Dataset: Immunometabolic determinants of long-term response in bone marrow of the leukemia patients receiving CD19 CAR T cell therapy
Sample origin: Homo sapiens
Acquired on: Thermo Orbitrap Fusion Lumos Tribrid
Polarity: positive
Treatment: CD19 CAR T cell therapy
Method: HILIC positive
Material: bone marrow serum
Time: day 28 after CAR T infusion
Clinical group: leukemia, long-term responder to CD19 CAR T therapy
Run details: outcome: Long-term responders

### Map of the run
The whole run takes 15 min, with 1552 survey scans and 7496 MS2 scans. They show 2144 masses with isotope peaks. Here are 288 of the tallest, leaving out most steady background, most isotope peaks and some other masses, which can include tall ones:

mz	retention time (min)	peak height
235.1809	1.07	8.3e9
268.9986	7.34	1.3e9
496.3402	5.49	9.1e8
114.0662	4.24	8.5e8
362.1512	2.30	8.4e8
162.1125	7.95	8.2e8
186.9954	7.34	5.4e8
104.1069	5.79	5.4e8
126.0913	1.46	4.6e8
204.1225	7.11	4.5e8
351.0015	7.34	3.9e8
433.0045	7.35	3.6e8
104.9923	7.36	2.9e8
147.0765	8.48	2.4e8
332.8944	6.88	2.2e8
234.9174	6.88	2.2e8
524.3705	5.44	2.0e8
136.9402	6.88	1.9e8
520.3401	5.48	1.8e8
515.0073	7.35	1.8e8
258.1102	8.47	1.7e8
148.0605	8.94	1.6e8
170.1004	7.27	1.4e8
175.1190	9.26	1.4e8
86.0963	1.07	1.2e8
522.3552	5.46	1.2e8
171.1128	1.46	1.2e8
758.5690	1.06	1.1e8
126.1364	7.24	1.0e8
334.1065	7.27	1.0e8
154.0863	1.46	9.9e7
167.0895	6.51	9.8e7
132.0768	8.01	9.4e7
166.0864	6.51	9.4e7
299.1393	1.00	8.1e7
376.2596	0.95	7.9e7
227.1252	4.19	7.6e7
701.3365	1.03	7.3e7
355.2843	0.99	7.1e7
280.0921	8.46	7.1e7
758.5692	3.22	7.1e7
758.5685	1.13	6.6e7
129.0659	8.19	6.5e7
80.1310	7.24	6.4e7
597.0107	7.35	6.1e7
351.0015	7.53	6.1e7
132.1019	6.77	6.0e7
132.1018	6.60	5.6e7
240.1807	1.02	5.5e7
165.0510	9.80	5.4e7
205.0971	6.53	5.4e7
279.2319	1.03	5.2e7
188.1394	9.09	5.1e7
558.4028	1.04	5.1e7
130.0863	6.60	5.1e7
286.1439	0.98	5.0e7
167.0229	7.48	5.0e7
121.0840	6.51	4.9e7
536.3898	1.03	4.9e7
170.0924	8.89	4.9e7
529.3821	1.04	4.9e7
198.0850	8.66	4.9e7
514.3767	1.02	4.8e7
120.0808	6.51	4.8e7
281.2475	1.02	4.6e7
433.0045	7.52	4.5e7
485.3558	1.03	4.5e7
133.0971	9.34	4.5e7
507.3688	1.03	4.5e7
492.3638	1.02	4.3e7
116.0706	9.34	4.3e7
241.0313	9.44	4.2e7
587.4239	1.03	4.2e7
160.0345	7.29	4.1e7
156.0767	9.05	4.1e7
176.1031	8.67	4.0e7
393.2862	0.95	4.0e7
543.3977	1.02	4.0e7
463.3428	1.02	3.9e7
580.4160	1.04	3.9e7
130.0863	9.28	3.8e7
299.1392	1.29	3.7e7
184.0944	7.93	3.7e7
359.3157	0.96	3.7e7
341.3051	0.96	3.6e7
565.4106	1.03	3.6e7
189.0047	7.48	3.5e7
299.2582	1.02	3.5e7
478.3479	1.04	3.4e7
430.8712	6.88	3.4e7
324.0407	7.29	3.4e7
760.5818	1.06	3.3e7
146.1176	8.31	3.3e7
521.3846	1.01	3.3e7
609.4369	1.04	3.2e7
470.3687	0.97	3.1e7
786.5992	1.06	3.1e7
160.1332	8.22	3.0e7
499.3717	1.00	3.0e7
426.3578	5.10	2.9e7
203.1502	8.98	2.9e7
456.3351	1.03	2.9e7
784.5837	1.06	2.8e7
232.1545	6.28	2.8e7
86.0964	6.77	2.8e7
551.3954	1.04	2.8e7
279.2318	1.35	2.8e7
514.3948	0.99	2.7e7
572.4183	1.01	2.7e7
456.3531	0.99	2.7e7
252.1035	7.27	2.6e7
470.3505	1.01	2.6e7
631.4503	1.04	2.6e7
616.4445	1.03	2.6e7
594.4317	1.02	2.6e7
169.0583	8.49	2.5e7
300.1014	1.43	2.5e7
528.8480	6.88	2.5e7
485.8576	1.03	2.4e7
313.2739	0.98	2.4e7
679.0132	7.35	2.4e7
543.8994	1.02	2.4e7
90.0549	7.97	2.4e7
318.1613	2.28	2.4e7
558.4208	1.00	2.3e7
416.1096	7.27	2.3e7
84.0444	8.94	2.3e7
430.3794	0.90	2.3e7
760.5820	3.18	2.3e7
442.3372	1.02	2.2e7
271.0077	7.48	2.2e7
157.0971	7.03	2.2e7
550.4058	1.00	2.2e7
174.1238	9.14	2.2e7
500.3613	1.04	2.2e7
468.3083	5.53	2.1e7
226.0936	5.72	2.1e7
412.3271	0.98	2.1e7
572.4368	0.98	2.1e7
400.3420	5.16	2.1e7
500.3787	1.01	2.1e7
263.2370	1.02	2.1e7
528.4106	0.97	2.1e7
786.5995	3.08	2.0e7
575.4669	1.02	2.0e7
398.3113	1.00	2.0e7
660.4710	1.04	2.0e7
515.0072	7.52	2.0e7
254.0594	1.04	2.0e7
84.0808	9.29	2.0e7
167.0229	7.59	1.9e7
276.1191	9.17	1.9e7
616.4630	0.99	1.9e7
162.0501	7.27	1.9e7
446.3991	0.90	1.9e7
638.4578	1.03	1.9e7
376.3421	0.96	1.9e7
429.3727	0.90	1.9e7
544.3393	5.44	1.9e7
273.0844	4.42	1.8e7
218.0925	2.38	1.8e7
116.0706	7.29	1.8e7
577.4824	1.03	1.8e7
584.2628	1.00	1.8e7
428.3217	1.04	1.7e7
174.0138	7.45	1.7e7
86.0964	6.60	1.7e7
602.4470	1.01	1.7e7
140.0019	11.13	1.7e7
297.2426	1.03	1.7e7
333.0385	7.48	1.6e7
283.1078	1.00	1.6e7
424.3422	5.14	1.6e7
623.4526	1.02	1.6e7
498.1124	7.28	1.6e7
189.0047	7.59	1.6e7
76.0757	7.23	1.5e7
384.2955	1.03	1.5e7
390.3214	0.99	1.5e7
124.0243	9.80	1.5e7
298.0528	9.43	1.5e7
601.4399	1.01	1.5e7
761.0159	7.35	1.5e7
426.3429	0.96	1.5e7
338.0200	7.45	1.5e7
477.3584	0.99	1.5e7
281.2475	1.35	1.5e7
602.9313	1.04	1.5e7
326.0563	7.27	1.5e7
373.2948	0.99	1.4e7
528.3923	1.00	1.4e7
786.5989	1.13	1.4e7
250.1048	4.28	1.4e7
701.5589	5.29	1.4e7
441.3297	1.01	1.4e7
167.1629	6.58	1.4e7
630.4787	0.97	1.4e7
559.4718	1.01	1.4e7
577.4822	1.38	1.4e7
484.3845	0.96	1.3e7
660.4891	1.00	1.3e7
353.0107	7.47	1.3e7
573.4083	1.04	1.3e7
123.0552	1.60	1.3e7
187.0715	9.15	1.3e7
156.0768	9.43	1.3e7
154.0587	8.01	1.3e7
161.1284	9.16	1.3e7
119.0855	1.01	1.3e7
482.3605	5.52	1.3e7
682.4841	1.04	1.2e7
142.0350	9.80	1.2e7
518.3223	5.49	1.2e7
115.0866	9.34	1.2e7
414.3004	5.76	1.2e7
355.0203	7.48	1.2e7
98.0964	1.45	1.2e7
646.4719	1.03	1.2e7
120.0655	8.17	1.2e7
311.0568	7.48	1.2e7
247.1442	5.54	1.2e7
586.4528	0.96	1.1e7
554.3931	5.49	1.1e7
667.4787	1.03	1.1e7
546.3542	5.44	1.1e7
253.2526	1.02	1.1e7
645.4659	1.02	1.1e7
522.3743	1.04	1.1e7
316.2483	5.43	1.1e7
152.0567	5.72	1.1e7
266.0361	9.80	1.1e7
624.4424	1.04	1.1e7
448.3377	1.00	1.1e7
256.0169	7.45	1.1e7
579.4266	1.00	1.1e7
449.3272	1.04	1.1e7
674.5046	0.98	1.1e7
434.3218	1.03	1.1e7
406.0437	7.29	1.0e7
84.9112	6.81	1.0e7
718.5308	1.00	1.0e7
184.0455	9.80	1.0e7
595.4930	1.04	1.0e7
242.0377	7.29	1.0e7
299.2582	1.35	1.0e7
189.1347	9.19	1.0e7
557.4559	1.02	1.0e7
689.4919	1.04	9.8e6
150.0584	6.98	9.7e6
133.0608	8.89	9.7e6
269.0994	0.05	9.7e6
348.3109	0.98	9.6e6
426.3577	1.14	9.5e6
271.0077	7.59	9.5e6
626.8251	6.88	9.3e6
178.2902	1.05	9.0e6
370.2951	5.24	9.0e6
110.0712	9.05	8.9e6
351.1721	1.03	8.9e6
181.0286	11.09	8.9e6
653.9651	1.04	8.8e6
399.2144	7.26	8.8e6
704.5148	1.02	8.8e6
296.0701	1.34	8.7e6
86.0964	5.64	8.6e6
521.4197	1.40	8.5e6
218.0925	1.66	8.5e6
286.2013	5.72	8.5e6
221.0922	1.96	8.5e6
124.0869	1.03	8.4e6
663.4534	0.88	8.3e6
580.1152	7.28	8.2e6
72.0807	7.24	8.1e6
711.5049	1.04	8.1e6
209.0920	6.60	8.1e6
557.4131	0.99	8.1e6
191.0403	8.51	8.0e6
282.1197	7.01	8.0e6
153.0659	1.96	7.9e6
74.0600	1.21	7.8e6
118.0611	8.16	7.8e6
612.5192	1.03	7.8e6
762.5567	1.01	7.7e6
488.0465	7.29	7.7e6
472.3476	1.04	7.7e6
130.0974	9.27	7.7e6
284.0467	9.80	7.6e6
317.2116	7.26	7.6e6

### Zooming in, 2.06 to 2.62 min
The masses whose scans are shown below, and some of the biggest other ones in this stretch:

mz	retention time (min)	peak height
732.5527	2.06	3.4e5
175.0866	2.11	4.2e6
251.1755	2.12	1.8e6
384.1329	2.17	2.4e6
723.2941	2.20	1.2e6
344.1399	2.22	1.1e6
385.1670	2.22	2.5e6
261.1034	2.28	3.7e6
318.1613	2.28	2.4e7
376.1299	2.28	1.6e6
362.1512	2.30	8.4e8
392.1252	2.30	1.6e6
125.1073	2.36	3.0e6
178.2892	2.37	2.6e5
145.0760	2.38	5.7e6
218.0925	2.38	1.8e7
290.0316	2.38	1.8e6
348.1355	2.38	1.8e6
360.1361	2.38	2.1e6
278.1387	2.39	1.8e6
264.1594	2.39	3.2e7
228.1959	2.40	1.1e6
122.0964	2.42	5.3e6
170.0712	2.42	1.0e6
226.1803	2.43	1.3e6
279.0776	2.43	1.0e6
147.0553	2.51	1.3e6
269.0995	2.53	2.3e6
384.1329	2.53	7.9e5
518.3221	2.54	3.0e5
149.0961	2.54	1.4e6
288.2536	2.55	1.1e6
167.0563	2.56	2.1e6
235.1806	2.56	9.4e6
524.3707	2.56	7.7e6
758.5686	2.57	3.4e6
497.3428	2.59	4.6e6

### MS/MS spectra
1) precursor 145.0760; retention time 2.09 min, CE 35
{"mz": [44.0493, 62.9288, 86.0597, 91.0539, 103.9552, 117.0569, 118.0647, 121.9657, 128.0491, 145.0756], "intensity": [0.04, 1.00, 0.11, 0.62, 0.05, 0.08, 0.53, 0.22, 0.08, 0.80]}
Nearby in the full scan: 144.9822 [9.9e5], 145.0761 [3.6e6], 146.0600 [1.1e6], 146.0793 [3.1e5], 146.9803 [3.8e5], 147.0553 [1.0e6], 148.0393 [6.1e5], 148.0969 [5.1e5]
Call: C9H9N2+; most likely C9H8N2 as [M+H]+. No structure assigned.

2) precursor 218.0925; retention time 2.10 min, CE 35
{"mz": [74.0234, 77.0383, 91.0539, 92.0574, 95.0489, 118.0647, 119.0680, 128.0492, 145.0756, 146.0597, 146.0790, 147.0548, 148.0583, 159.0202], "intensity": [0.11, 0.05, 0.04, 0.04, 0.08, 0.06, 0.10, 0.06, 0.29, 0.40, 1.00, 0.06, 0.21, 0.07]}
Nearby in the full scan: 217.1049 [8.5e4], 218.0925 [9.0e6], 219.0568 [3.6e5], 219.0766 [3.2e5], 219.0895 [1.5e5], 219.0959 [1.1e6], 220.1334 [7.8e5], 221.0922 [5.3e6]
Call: Tentative composition C11H12N3O2+. Much of the strong signal is not assigned to this ion.

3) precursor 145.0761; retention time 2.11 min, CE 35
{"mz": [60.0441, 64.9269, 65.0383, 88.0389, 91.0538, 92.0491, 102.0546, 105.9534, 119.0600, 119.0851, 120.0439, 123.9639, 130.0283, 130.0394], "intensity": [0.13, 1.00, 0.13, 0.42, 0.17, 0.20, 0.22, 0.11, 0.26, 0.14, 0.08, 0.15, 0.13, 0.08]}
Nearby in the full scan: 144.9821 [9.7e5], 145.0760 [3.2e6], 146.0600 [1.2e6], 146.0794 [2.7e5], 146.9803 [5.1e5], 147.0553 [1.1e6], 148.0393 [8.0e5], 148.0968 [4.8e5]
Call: Appears at about the same time as scan 2, whose fragments include this mass, so it may be a piece broken off in the ion source. Going by this scan only: Composition C9H9N2+; not identified further. A better scan would help confirm this. Much of the strong signal is not assigned to this ion.

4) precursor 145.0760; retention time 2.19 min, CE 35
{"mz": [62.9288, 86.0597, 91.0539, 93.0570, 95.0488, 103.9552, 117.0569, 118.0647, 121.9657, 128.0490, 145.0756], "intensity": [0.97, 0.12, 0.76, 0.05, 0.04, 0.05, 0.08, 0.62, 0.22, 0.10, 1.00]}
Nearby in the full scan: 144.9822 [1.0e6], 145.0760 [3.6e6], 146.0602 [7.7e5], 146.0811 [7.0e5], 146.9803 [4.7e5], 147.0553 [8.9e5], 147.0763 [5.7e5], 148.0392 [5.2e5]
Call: Comes out with scan 2, which has this ion among its fragments, so it may be a piece formed before the scan. From this scan alone: C9H9N2+; most likely C9H8N2 as [M+H]+. No structure assigned. Confidence 0.99.
Chance of each structure for C9H8N2 [M+H]+:
  3-Aminoquinoline, Nc1cnc2ccccc2c1 25%
  5-aminoisoquinoline, Nc1cccc2cnccc12 6%
  not listed 69%
Peak assignments:
  91.0539 C7H7+
  118.0647 C8H8N+
  128.0490 C9H6N+
  145.0756 precursor

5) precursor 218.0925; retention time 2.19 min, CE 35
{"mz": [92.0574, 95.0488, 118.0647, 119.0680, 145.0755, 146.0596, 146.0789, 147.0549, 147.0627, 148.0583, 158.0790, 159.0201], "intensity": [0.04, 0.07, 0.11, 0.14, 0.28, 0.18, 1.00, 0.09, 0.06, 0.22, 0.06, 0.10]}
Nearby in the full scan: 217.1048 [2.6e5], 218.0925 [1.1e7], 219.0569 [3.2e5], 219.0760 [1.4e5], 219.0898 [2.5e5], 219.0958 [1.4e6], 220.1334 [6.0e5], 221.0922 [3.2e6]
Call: Tentative composition C11H12N3O2+. Much of the strong signal is not assigned to this ion.

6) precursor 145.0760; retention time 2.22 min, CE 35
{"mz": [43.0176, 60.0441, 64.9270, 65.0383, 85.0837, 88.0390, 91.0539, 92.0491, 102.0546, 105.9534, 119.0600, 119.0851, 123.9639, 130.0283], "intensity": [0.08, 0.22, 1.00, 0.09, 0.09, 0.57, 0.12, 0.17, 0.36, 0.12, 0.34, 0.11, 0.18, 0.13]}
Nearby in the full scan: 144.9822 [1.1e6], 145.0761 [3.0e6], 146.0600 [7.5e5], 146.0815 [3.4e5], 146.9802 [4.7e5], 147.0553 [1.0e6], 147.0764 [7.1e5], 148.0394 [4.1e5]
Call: Comes out with scan 2, whose fragments include this mass, so it may be a piece formed before the scan. Going by this scan only: Composition C9H9N2+; not identified further. Possibly formed in the source. Much of the strong signal is not assigned to this ion.

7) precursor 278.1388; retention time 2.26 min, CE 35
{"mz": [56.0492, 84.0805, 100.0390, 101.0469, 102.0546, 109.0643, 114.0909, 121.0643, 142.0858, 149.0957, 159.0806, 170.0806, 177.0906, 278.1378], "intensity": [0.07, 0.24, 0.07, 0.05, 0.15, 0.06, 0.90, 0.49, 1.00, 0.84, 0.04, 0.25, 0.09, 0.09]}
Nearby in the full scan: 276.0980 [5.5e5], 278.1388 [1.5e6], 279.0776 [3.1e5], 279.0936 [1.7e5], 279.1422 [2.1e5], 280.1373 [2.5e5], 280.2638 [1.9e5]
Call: Composition C15H20NO4+; not identified further. Confidence 0.99. Class: Carboxylic acids and derivatives.
Peak assignments:
  56.0492 C3H6N+
  84.0805 C5H10N+
  100.0390 C4H6NO2+
  102.0546 C4H8NO2+
  109.0643 C7H9O+
  114.0909 C6H12NO+
  121.0643 C8H9O+
  142.0858 C7H12NO2+
  149.0957 C10H13O+
  159.0806 C11H11O+
  170.0806 C8H12NO3+
  177.0906 C11H13O2+
  278.1378 precursor

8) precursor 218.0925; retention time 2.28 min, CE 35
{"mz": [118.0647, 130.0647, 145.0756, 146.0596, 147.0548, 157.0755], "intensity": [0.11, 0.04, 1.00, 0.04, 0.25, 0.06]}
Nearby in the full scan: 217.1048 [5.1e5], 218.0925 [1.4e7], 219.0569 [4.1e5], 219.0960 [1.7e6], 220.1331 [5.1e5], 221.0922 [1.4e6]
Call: C11H12N3O2+; most likely C11H11N3O2 as [M+H]+. No structure assigned. Confidence 0.86.
Peak assignments:
  118.0647 C8H8N+
  130.0647 C9H8N+
  145.0756 C9H9N2+
  146.0596 C9H8NO+
  147.0548 C8H7N2O+
  157.0755 C10H9N2+

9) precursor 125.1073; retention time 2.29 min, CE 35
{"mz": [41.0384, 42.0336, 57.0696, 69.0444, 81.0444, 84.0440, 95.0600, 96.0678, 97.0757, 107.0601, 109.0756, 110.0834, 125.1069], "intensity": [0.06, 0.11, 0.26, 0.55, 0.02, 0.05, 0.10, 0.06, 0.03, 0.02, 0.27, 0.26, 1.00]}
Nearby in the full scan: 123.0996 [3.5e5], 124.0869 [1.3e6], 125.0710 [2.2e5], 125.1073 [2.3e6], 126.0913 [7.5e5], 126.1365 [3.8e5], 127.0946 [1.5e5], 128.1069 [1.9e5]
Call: Composition C7H13N2+; not identified further. Confidence 1.00. Class: Azoles.
Peak assignments:
  41.0384 C3H5+
  42.0336 C2H4N+
  57.0696 C4H9+
  69.0444 C3H5N2+
  81.0444 C4H5N2+
  95.0600 C5H7N2+
  97.0757 C5H9N2+
  109.0756 C6H9N2+
  125.1069 precursor

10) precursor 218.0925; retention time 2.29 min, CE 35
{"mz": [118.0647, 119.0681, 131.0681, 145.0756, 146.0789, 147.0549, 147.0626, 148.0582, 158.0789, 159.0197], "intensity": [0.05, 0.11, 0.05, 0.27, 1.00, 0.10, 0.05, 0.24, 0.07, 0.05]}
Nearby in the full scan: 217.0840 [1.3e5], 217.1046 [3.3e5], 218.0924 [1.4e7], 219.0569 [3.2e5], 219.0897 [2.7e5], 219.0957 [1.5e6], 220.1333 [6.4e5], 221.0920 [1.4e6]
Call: Tentative composition C11H12N3O2+. Much of the strong signal is not assigned to this ion.

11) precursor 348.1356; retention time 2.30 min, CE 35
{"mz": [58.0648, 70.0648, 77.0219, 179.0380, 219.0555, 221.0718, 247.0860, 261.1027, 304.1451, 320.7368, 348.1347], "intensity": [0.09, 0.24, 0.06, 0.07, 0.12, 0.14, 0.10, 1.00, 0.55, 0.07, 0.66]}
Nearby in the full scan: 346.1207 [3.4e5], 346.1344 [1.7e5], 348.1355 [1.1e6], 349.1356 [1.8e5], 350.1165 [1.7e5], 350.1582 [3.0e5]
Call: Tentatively Ofloxacin impurity e, CC1COc2c(N3CCNCC3)c(F)cc3c(=O)c(C(=O)O)cn1c23 or a related isomer (C17H18FN3O4, [M+H]+). Confidence 0.52. Class: Quinolines and derivatives.
Chance of each structure for C17H18FN3O4 [M+H]+:
  Ofloxacin impurity e, CC1COc2c(N3CCNCC3)c(F)cc3c(=O)c(C(=O)O)cn1c23 44%
  not listed 56%
Peak assignments:
  58.0648 C3H8N+
  70.0648 C4H8N+
  219.0555 C11H8FN2O2+
  221.0718 C11H10FN2O2+
  261.1027 C14H14FN2O2+
  304.1451 C16H19FN3O2+
  348.1347 precursor

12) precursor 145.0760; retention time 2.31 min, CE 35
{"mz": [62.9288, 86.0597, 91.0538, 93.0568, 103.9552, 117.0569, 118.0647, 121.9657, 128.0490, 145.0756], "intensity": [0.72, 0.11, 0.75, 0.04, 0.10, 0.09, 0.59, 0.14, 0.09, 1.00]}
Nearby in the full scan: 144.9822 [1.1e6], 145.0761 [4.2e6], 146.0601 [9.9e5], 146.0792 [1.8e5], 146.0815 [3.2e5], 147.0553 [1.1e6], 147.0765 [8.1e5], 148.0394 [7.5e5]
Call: Elutes with scan 8, whose fragments include this mass, so it may be a piece formed before the scan. Going by this scan only: C9H9N2+; most likely C9H8N2 as [M+H]+. No structure assigned. Confidence 0.99.
Chance of each structure for C9H8N2 [M+H]+:
  3-Aminoquinoline, Nc1cnc2ccccc2c1 25%
  5-aminoisoquinoline, Nc1cccc2cnccc12 6%
  not listed 69%
Peak assignments:
  91.0538 C7H7+
  117.0569 C8H7N+•
  118.0647 C8H8N+
  128.0490 C9H6N+
  145.0756 precursor

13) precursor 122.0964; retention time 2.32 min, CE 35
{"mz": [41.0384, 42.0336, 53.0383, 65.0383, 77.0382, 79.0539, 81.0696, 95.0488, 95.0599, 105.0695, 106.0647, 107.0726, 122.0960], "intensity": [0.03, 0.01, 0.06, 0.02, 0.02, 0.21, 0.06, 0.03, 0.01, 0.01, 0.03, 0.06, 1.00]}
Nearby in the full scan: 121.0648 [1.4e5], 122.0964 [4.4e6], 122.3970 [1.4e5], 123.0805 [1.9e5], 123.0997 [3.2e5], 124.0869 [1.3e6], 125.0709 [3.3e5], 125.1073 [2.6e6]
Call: C8H12N+; most likely C8H11N as [M+H]+. No structure assigned. Confidence 0.98. Class: Pyridines and derivatives.
Chance of each structure for C8H11N [M+H]+:
  2,4,6-Trimethylpyridine, Cc1cc(C)nc(C)c1 38%
  2,3,6-trimethylpyridine, Cc1ccc(C)c(C)n1 15%
  not listed 47%
Peak assignments:
  41.0384 C3H5+
  42.0336 C2H4N+
  53.0383 C4H5+
  65.0383 C5H5+
  77.0382 C6H5+
  79.0539 C6H7+
  81.0696 C6H9+
  105.0695 C8H9+
  106.0647 C7H8N+
  107.0726 C7H9N+•
  122.0960 precursor

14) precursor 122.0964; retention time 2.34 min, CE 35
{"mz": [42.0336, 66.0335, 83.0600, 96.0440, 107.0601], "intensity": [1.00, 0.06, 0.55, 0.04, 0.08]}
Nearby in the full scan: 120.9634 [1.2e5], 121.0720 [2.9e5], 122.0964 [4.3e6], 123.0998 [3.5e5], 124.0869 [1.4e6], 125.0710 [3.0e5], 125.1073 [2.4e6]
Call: C8H12N+; most likely C8H11N as [M+H]+. No structure assigned. Confidence 0.94.
Chance of each structure for C8H11N [M+H]+:
  Phenethylamine, NCCc1ccccc1 9%
  2,6-Xylidine, Cc1cccc(C)c1N 4%
  not listed 87%
Peak assignments:
  42.0336 C2H4N+
  66.0335 C4H4N+

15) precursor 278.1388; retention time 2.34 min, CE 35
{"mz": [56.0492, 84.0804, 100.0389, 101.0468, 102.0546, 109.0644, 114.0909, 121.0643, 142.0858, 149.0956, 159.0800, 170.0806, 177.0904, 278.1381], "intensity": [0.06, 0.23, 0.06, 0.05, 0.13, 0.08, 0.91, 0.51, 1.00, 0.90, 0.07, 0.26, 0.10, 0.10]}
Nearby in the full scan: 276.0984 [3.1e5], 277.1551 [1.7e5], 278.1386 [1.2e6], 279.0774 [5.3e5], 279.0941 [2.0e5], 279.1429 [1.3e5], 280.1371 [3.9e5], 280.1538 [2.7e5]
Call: C15H20NO4+; most likely C15H19NO4 as [M+H]+. No structure assigned. Confidence 0.97. Class: Carboxylic acids and derivatives.
Peak assignments:
  56.0492 C3H6N+
  84.0804 C5H10N+
  100.0389 C4H6NO2+
  102.0546 C4H8NO2+
  109.0644 C7H9O+
  114.0909 C6H12NO+
  121.0643 C8H9O+
  142.0858 C7H12NO2+
  149.0956 C10H13O+
  159.0800 C11H11O+
  170.0806 C8H12NO3+
  177.0904 C11H13O2+
  278.1381 precursor

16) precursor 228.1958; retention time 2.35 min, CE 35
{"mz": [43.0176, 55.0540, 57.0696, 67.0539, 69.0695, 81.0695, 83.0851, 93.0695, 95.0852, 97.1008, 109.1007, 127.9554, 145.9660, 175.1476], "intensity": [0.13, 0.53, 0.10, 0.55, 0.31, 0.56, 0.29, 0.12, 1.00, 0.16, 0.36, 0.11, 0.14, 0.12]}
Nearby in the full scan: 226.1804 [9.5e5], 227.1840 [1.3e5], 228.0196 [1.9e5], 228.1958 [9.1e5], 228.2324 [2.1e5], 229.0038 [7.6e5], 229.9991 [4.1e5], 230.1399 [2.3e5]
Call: Composition C13H26NO2+; not identified further. Confidence 1.00.
Peak assignments:
  43.0176 C2H3O+
  55.0540 C4H7+
  57.0696 C4H9+
  67.0539 C5H7+
  69.0695 C5H9+
  81.0695 C6H9+
  83.0851 C6H11+
  93.0695 C7H9+
  95.0852 C7H11+
  97.1008 C7H13+
  109.1007 C8H13+
  175.1476 C13H19+

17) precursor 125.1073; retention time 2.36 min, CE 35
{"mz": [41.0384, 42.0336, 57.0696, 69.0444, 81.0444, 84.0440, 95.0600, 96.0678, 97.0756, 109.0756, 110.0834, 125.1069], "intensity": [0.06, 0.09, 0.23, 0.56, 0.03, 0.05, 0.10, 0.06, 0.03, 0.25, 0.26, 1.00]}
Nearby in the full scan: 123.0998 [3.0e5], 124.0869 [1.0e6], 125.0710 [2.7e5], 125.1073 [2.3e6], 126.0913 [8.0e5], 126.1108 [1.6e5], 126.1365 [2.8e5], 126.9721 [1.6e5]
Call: Composition C7H13N2+; not identified further. Confidence 1.00. Class: Azoles.
Peak assignments:
  41.0384 C3H5+
  42.0336 C2H4N+
  57.0696 C4H9+
  69.0444 C3H5N2+
  81.0444 C4H5N2+
  95.0600 C5H7N2+
  97.0756 C5H9N2+
  109.0756 C6H9N2+
  125.1069 precursor

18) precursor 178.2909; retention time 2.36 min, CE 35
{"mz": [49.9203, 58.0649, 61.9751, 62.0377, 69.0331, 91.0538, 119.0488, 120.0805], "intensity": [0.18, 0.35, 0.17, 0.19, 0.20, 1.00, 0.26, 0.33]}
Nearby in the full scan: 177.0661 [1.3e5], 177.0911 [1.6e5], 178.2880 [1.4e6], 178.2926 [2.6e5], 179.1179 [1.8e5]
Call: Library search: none. No confident formula.

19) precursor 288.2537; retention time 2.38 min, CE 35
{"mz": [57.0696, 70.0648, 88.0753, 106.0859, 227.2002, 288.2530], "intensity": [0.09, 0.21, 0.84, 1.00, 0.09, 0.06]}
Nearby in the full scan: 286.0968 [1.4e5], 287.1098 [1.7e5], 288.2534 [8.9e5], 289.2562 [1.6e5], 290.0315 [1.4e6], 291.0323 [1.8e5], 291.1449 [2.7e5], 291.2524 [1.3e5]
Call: [M+H]+ of Lauryl diethanolamide (C16H33NO3); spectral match. CCCCCCCCCCCC(=O)N(CCO)CCO The spectrum does not place double bonds or branches. Compound class: Lipids and lipid-like molecules > Fatty Acyls.
Peak assignments:
  57.0696 C4H9+
  70.0648 C4H8N+
  88.0753 C4H10NO+
  106.0859 C4H12NO2+
  227.2002 C14H27O2+
  288.2530 precursor

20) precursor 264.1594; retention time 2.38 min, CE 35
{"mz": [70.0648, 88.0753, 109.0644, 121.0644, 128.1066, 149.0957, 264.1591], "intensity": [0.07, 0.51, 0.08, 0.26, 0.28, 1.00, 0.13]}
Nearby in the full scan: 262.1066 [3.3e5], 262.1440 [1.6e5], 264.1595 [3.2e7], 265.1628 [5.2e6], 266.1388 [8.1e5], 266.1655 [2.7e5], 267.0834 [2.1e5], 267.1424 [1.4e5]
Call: Composition C15H22NO3+; not identified further. Confidence 1.00. Class: Organooxygen compounds.
Peak assignments:
  70.0648 C4H8N+
  88.0753 C4H10NO+
  109.0644 C7H9O+
  121.0644 C8H9O+
  128.1066 C7H14NO+
  149.0957 C10H13O+
  264.1591 precursor

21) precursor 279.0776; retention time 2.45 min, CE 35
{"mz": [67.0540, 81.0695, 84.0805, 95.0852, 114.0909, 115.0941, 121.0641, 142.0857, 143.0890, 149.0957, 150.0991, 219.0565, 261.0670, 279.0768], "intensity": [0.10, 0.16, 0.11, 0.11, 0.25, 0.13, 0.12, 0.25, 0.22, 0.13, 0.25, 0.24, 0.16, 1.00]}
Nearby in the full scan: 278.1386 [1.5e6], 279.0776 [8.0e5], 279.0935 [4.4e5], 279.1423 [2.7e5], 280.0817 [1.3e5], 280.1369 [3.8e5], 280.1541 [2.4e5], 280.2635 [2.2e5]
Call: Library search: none. No confident formula. Neutral losses: H2O to 261.0670, C2H4O2 to 219.0565. By mass alone: 149.0957 C10H13O+, 121.0641 C8H9O+, 114.0909 C6H12NO+, 95.0852 C7H11+, 84.0805 C5H10N+, 81.0695 C6H9+, 67.0540 C5H7+. Often a marker: 84.0805 (lysine or pipecolate immonium); isomers are possible. The spectrum may be mixed.

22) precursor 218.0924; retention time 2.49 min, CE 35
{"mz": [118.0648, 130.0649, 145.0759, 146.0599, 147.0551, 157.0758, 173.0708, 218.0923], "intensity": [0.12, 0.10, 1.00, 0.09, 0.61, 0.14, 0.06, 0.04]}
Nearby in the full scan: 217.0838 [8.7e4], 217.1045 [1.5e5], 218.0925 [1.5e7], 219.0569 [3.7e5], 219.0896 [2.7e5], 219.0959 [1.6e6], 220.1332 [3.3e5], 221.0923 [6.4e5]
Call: C11H12N3O2+; most likely C11H11N3O2 as [M+H]+. No structure assigned. Confidence 0.86.
Peak assignments:
  118.0648 C8H8N+
  130.0649 C9H8N+
  145.0759 C9H9N2+
  146.0599 C9H8NO+
  147.0551 C8H7N2O+
  157.0758 C10H9N2+
  173.0708 C10H9N2O+
  218.0923 precursor

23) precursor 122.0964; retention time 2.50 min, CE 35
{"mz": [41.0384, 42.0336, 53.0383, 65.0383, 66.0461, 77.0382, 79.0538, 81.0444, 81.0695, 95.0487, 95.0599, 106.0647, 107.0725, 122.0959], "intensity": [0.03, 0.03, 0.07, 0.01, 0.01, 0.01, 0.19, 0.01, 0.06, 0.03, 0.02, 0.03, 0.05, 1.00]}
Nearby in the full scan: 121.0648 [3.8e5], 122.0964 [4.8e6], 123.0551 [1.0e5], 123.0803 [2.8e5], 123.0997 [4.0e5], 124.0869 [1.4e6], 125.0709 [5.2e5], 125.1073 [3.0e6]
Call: Composition C8H12N+; not identified further. Confidence 1.00. Class: Pyridines and derivatives.
Peak assignments:
  41.0384 C3H5+
  42.0336 C2H4N+
  53.0383 C4H5+
  65.0383 C5H5+
  77.0382 C6H5+
  79.0538 C6H7+
  81.0695 C6H9+
  106.0647 C7H8N+
  107.0725 C7H9N+•
  122.0959 precursor

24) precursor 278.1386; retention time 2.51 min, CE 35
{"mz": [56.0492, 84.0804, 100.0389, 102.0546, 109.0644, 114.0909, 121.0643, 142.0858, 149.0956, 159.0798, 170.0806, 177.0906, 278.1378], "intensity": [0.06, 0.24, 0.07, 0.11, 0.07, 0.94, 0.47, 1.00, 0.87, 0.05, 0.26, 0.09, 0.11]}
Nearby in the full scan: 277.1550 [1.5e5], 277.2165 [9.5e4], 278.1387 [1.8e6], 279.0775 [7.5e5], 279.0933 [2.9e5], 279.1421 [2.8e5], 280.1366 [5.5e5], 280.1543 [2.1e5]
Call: C15H20NO4+; most likely C15H19NO4 as [M+H]+. No structure assigned. Confidence 0.97. Class: Carboxylic acids and derivatives.
Peak assignments:
  56.0492 C3H6N+
  84.0804 C5H10N+
  100.0389 C4H6NO2+
  102.0546 C4H8NO2+
  109.0644 C7H9O+
  114.0909 C6H12NO+
  121.0643 C8H9O+
  142.0858 C7H12NO2+
  149.0956 C10H13O+
  159.0798 C11H11O+
  170.0806 C8H12NO3+
  177.0906 C11H13O2+
  278.1378 precursor

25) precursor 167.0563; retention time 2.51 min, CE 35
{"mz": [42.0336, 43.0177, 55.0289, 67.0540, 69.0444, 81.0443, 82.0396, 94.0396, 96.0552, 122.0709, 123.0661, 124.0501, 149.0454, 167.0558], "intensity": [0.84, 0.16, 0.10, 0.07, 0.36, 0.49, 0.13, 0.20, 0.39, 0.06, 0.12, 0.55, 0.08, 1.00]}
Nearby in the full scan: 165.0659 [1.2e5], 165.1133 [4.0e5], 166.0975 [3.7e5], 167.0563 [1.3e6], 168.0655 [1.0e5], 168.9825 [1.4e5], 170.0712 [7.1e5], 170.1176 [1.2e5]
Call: C6H7N4O2+; most likely C6H6N4O2 as [M+H]+. No structure assigned. Confidence 0.99. Class: Imidazopyrimidines.
Chance of each structure for C6H6N4O2 [M+H]+:
  3-Methylxanthine, Cn1c(=O)[nH]c(=O)c2[nH]cnc21 27%
  7-methylxanthine, Cn1cnc2nc(O)nc(O)c21 5%
  5-methyl-3H-purine-2,6-dione, CC12N=CN=C1NC(=O)NC2=O 4%
  not listed 64%
Peak assignments:
  42.0336 C2H4N+
  43.0177 C2H3O+
  55.0289 C2H3N2+
  69.0444 C3H5N2+
  81.0443 C4H5N2+
  82.0396 C3H4N3+
  94.0396 C4H4N3+
  96.0552 C4H6N3+
  123.0661 C5H7N4+
  124.0501 C5H6N3O+
  149.0454 C6H5N4O+
  167.0558 precursor

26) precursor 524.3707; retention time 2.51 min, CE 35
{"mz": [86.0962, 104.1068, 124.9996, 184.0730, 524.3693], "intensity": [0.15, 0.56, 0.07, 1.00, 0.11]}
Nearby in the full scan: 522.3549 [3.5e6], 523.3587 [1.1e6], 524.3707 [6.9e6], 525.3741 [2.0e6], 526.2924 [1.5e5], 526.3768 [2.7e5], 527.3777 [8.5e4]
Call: lysophosphatidylcholine; LPC 18:0; C26H54NO7P; [M+H]+.
Peak assignments:
  86.0962 C5H12N+
  104.1068 C5H14NO+
  124.9996 C2H6O4P+
  184.0730 C5H15NO4P+
  524.3693 precursor

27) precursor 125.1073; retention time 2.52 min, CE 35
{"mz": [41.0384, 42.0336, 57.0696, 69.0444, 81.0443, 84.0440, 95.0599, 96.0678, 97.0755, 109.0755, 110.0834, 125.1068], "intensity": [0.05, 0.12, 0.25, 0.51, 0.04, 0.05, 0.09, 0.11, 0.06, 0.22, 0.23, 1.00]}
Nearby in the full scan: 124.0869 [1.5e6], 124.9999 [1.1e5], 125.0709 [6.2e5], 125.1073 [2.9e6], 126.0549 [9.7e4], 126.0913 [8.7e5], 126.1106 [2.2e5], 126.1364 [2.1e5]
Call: Composition C7H13N2+; not identified further. Confidence 1.00. Class: Azoles.
Peak assignments:
  41.0384 C3H5+
  42.0336 C2H4N+
  57.0696 C4H9+
  69.0444 C3H5N2+
  81.0443 C4H5N2+
  95.0599 C5H7N2+
  97.0755 C5H9N2+
  109.0755 C6H9N2+
  125.1068 precursor

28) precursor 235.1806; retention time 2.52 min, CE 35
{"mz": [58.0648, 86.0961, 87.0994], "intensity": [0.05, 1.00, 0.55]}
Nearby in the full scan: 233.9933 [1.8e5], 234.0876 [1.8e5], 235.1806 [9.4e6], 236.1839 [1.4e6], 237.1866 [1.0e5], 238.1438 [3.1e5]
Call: C14H23N2O+; most likely C14H22N2O as [M+H]+. No structure assigned. Confidence 0.99. Class: Benzene and substituted derivatives.
Peak assignments:
  58.0648 C3H8N+
  86.0961 C5H12N+

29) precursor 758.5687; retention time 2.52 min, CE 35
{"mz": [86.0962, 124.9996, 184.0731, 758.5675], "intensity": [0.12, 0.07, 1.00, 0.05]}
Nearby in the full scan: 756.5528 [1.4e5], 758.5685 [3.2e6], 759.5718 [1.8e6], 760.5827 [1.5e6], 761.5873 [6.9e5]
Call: phosphatidylcholine; PC 34:2; C42H80NO8P; [M+H]+.
Peak assignments:
  86.0962 C5H12N+
  124.9996 C2H6O4P+
  184.0731 C5H15NO4P+
  758.5675 precursor

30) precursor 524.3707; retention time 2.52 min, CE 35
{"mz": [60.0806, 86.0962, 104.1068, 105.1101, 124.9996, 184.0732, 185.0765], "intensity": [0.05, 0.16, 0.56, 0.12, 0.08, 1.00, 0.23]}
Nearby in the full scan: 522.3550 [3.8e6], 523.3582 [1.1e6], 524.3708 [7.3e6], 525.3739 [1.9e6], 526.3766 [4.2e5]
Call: lysophosphatidylcholine; LPC 18:0; C26H54NO7P; [M+H]+.
Peak assignments:
  60.0806 C3H10N+
  86.0962 C5H12N+
  104.1068 C5H14NO+
  124.9996 C2H6O4P+
  184.0732 C5H15NO4P+

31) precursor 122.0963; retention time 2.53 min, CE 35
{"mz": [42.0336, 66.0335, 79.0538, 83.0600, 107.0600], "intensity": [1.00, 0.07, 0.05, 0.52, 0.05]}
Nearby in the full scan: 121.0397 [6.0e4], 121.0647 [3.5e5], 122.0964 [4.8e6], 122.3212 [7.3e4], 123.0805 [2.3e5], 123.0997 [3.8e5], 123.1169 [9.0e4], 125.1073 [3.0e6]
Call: C8H12N+; most likely C8H11N as [M+H]+. No structure assigned. Confidence 0.94.
Chance of each structure for C8H11N [M+H]+:
  Phenethylamine, NCCc1ccccc1 9%
  2,6-Xylidine, Cc1cccc(C)c1N 4%
  not listed 87%
Peak assignments:
  42.0336 C2H4N+
  66.0335 C4H4N+
  79.0538 C6H7+

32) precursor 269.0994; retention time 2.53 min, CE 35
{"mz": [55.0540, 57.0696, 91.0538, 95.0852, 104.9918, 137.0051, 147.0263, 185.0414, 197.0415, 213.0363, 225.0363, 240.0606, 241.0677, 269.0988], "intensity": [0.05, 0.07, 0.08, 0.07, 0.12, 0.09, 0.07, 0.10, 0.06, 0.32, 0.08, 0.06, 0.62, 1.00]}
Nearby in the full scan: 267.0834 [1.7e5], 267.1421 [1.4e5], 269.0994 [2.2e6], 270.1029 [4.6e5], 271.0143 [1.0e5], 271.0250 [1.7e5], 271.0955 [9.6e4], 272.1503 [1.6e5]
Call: [M+H]+ of C17H16OS: 2,4-Diethyl-thioxanthen-9-one, CCc1cc(CC)c2sc3ccccc3c(=O)c2c1, or an isomer much like it. Confidence 0.90. Class: Benzothiophenes.
Chance of each structure for C17H16OS [M+H]+:
  2,4-Diethyl-thioxanthen-9-one, CCc1cc(CC)c2sc3ccccc3c(=O)c2c1 45%
  not listed 55%
Peak assignments:
  55.0540 C4H7+
  57.0696 C4H9+
  91.0538 C7H7+
  95.0852 C7H11+
  137.0051 C7H5OS+
  147.0263 C9H7S+
  185.0414 C12H9S+
  197.0415 C13H9S+
  213.0363 C13H9OS+
  225.0363 C14H9OS+
  241.0677 C15H13OS+
  269.0988 precursor

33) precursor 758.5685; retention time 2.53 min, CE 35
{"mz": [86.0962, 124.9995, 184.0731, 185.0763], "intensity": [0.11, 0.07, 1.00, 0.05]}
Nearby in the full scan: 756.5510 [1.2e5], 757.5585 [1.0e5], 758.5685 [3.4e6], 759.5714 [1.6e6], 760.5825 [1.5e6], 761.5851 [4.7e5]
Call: Level 3: PC 34:2 | C42H80NO8P | [M+H]+.
Peak assignments:
  86.0962 C5H12N+
  124.9995 C2H6O4P+
  184.0731 C5H15NO4P+

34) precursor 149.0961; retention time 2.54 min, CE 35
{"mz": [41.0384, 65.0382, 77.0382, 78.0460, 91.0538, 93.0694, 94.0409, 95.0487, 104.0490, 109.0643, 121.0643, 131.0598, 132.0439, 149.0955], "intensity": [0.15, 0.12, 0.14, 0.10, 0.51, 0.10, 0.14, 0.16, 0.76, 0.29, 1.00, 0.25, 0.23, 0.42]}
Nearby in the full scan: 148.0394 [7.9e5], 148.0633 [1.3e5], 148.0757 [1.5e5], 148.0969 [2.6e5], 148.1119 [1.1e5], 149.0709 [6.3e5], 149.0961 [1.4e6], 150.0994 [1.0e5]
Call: Composition C10H13O+; not identified further. Confidence 1.00.
Chance of each structure for C10H12O [M+H]+:
  Anethole, CC=Cc1ccc(OC)cc1 29%
  not listed 71%
Peak assignments:
  41.0384 C3H5+
  65.0382 C5H5+
  77.0382 C6H5+
  78.0460 C6H6+•
  91.0538 C7H7+
  93.0694 C7H9+
  94.0409 C6H6O+•
  95.0487 C6H7O+
  109.0643 C7H9O+
  121.0643 C8H9O+
  149.0955 precursor

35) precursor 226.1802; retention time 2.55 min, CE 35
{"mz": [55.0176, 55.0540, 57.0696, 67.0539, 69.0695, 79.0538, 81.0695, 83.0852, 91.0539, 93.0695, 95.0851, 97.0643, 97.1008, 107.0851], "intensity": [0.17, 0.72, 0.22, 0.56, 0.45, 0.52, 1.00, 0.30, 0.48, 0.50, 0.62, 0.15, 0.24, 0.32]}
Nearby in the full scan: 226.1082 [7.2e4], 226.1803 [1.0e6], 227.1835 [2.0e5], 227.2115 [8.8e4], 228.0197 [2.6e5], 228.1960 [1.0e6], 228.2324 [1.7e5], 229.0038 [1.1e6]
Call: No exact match. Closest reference: FA 13:1;O2 ([M+H-H2O]+ 227.1642), shifted by -0.9840 (+HN -O). Ion formula C13H24NO2+. Most simply O replaced by NH (such as acid to amide), position undetermined. Treat the relationship as a lead only.
Peak assignments:
  55.0176 C3H3O+
  55.0540 C4H7+
  57.0696 C4H9+
  67.0539 C5H7+
  69.0695 C5H9+
  79.0538 C6H7+
  81.0695 C6H9+
  83.0852 C6H11+
  93.0695 C7H9+
  95.0851 C7H11+
  97.0643 C6H9O+
  97.1008 C7H13+
  107.0851 C8H11+

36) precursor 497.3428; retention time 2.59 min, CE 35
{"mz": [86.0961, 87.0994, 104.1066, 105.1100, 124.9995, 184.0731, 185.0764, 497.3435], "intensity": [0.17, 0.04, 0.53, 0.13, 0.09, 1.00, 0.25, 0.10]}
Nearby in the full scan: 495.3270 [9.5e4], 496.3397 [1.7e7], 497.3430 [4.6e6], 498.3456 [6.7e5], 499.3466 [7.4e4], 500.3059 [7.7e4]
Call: Composition C24H51NO7P+; not identified further. Confidence 0.98. Class: Glycerophospholipids. The selected precursor is its M+1 isotope peak.

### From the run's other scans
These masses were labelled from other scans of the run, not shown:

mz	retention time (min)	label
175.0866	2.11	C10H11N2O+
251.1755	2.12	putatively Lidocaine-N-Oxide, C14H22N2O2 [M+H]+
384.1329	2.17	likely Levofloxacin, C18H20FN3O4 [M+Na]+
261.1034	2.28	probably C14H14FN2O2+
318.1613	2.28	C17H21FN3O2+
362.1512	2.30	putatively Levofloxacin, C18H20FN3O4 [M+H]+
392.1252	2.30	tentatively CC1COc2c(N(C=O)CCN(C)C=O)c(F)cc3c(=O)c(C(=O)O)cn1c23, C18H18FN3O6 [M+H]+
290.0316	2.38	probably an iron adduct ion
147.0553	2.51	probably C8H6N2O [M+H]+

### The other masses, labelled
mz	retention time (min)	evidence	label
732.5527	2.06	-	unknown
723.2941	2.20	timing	probably [2M+H]+ of the molecule that gives 384.1329 (likely Levofloxacin)
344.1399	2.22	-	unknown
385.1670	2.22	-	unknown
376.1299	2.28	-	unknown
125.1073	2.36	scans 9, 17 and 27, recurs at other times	C7H13N2+ (perhaps background, or a peak's tail)
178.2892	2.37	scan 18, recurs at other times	unknown (perhaps background, or a peak's tail)
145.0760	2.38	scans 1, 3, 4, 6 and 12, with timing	C9H9N2+, probably an in-source fragment of the molecule that gives 218.0925 (C11H11N3O2)
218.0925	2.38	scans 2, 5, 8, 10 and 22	probably C11H11N3O2 [M+H]+
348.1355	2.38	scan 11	tentatively Ofloxacin impurity e or an isomer, C17H18FN3O4 [M+H]+
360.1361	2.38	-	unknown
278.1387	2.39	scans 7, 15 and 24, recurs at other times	probably C15H19NO4 [M+H]+ (perhaps background, or a peak's tail)
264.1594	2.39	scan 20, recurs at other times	C15H22NO3+ (perhaps background, or a peak's tail)
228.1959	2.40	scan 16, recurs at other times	C13H26NO2+ (perhaps background, or a peak's tail)
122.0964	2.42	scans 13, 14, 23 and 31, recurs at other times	probably C8H11N [M+H]+ (perhaps background, or a peak's tail)
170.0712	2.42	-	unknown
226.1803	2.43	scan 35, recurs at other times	C13H24NO2+ (perhaps background, or a peak's tail)
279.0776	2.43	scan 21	unknown
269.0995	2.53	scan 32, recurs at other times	2,4-Diethyl-thioxanthen-9-one or an isomer, C17H16OS [M+H]+, usually a lab contaminant (perhaps background, or a peak's tail)
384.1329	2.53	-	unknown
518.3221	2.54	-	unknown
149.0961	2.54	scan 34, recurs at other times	C10H13O+ (perhaps background, or a peak's tail)
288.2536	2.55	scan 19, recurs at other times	putatively Lauryl diethanolamide or an isomer, C16H33NO3 [M+H]+, usually a lab contaminant (perhaps background, or a peak's tail)
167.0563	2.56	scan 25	probably C6H6N4O2 [M+H]+
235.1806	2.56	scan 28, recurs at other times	probably C14H22N2O [M+H]+ (perhaps background, or a peak's tail)
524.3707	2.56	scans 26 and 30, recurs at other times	LPC 18:0, C26H54NO7P [M+H]+ (perhaps background, or a peak's tail)
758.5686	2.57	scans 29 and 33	PC 34:2, C42H80NO8P [M+H]+
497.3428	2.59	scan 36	perhaps an isotope peak of C24H51NO7P+

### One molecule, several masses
- At 2.17 min, 2 masses probably come from one molecule, likely Levofloxacin (C18H20FN3O4): 384.1329 [M+Na]+ and 723.2941 [2M+H]+.
- At 2.38 min, 2 masses probably come from one molecule, C11H11N3O2: 218.0925 [M+H]+ and 145.0760 fragment.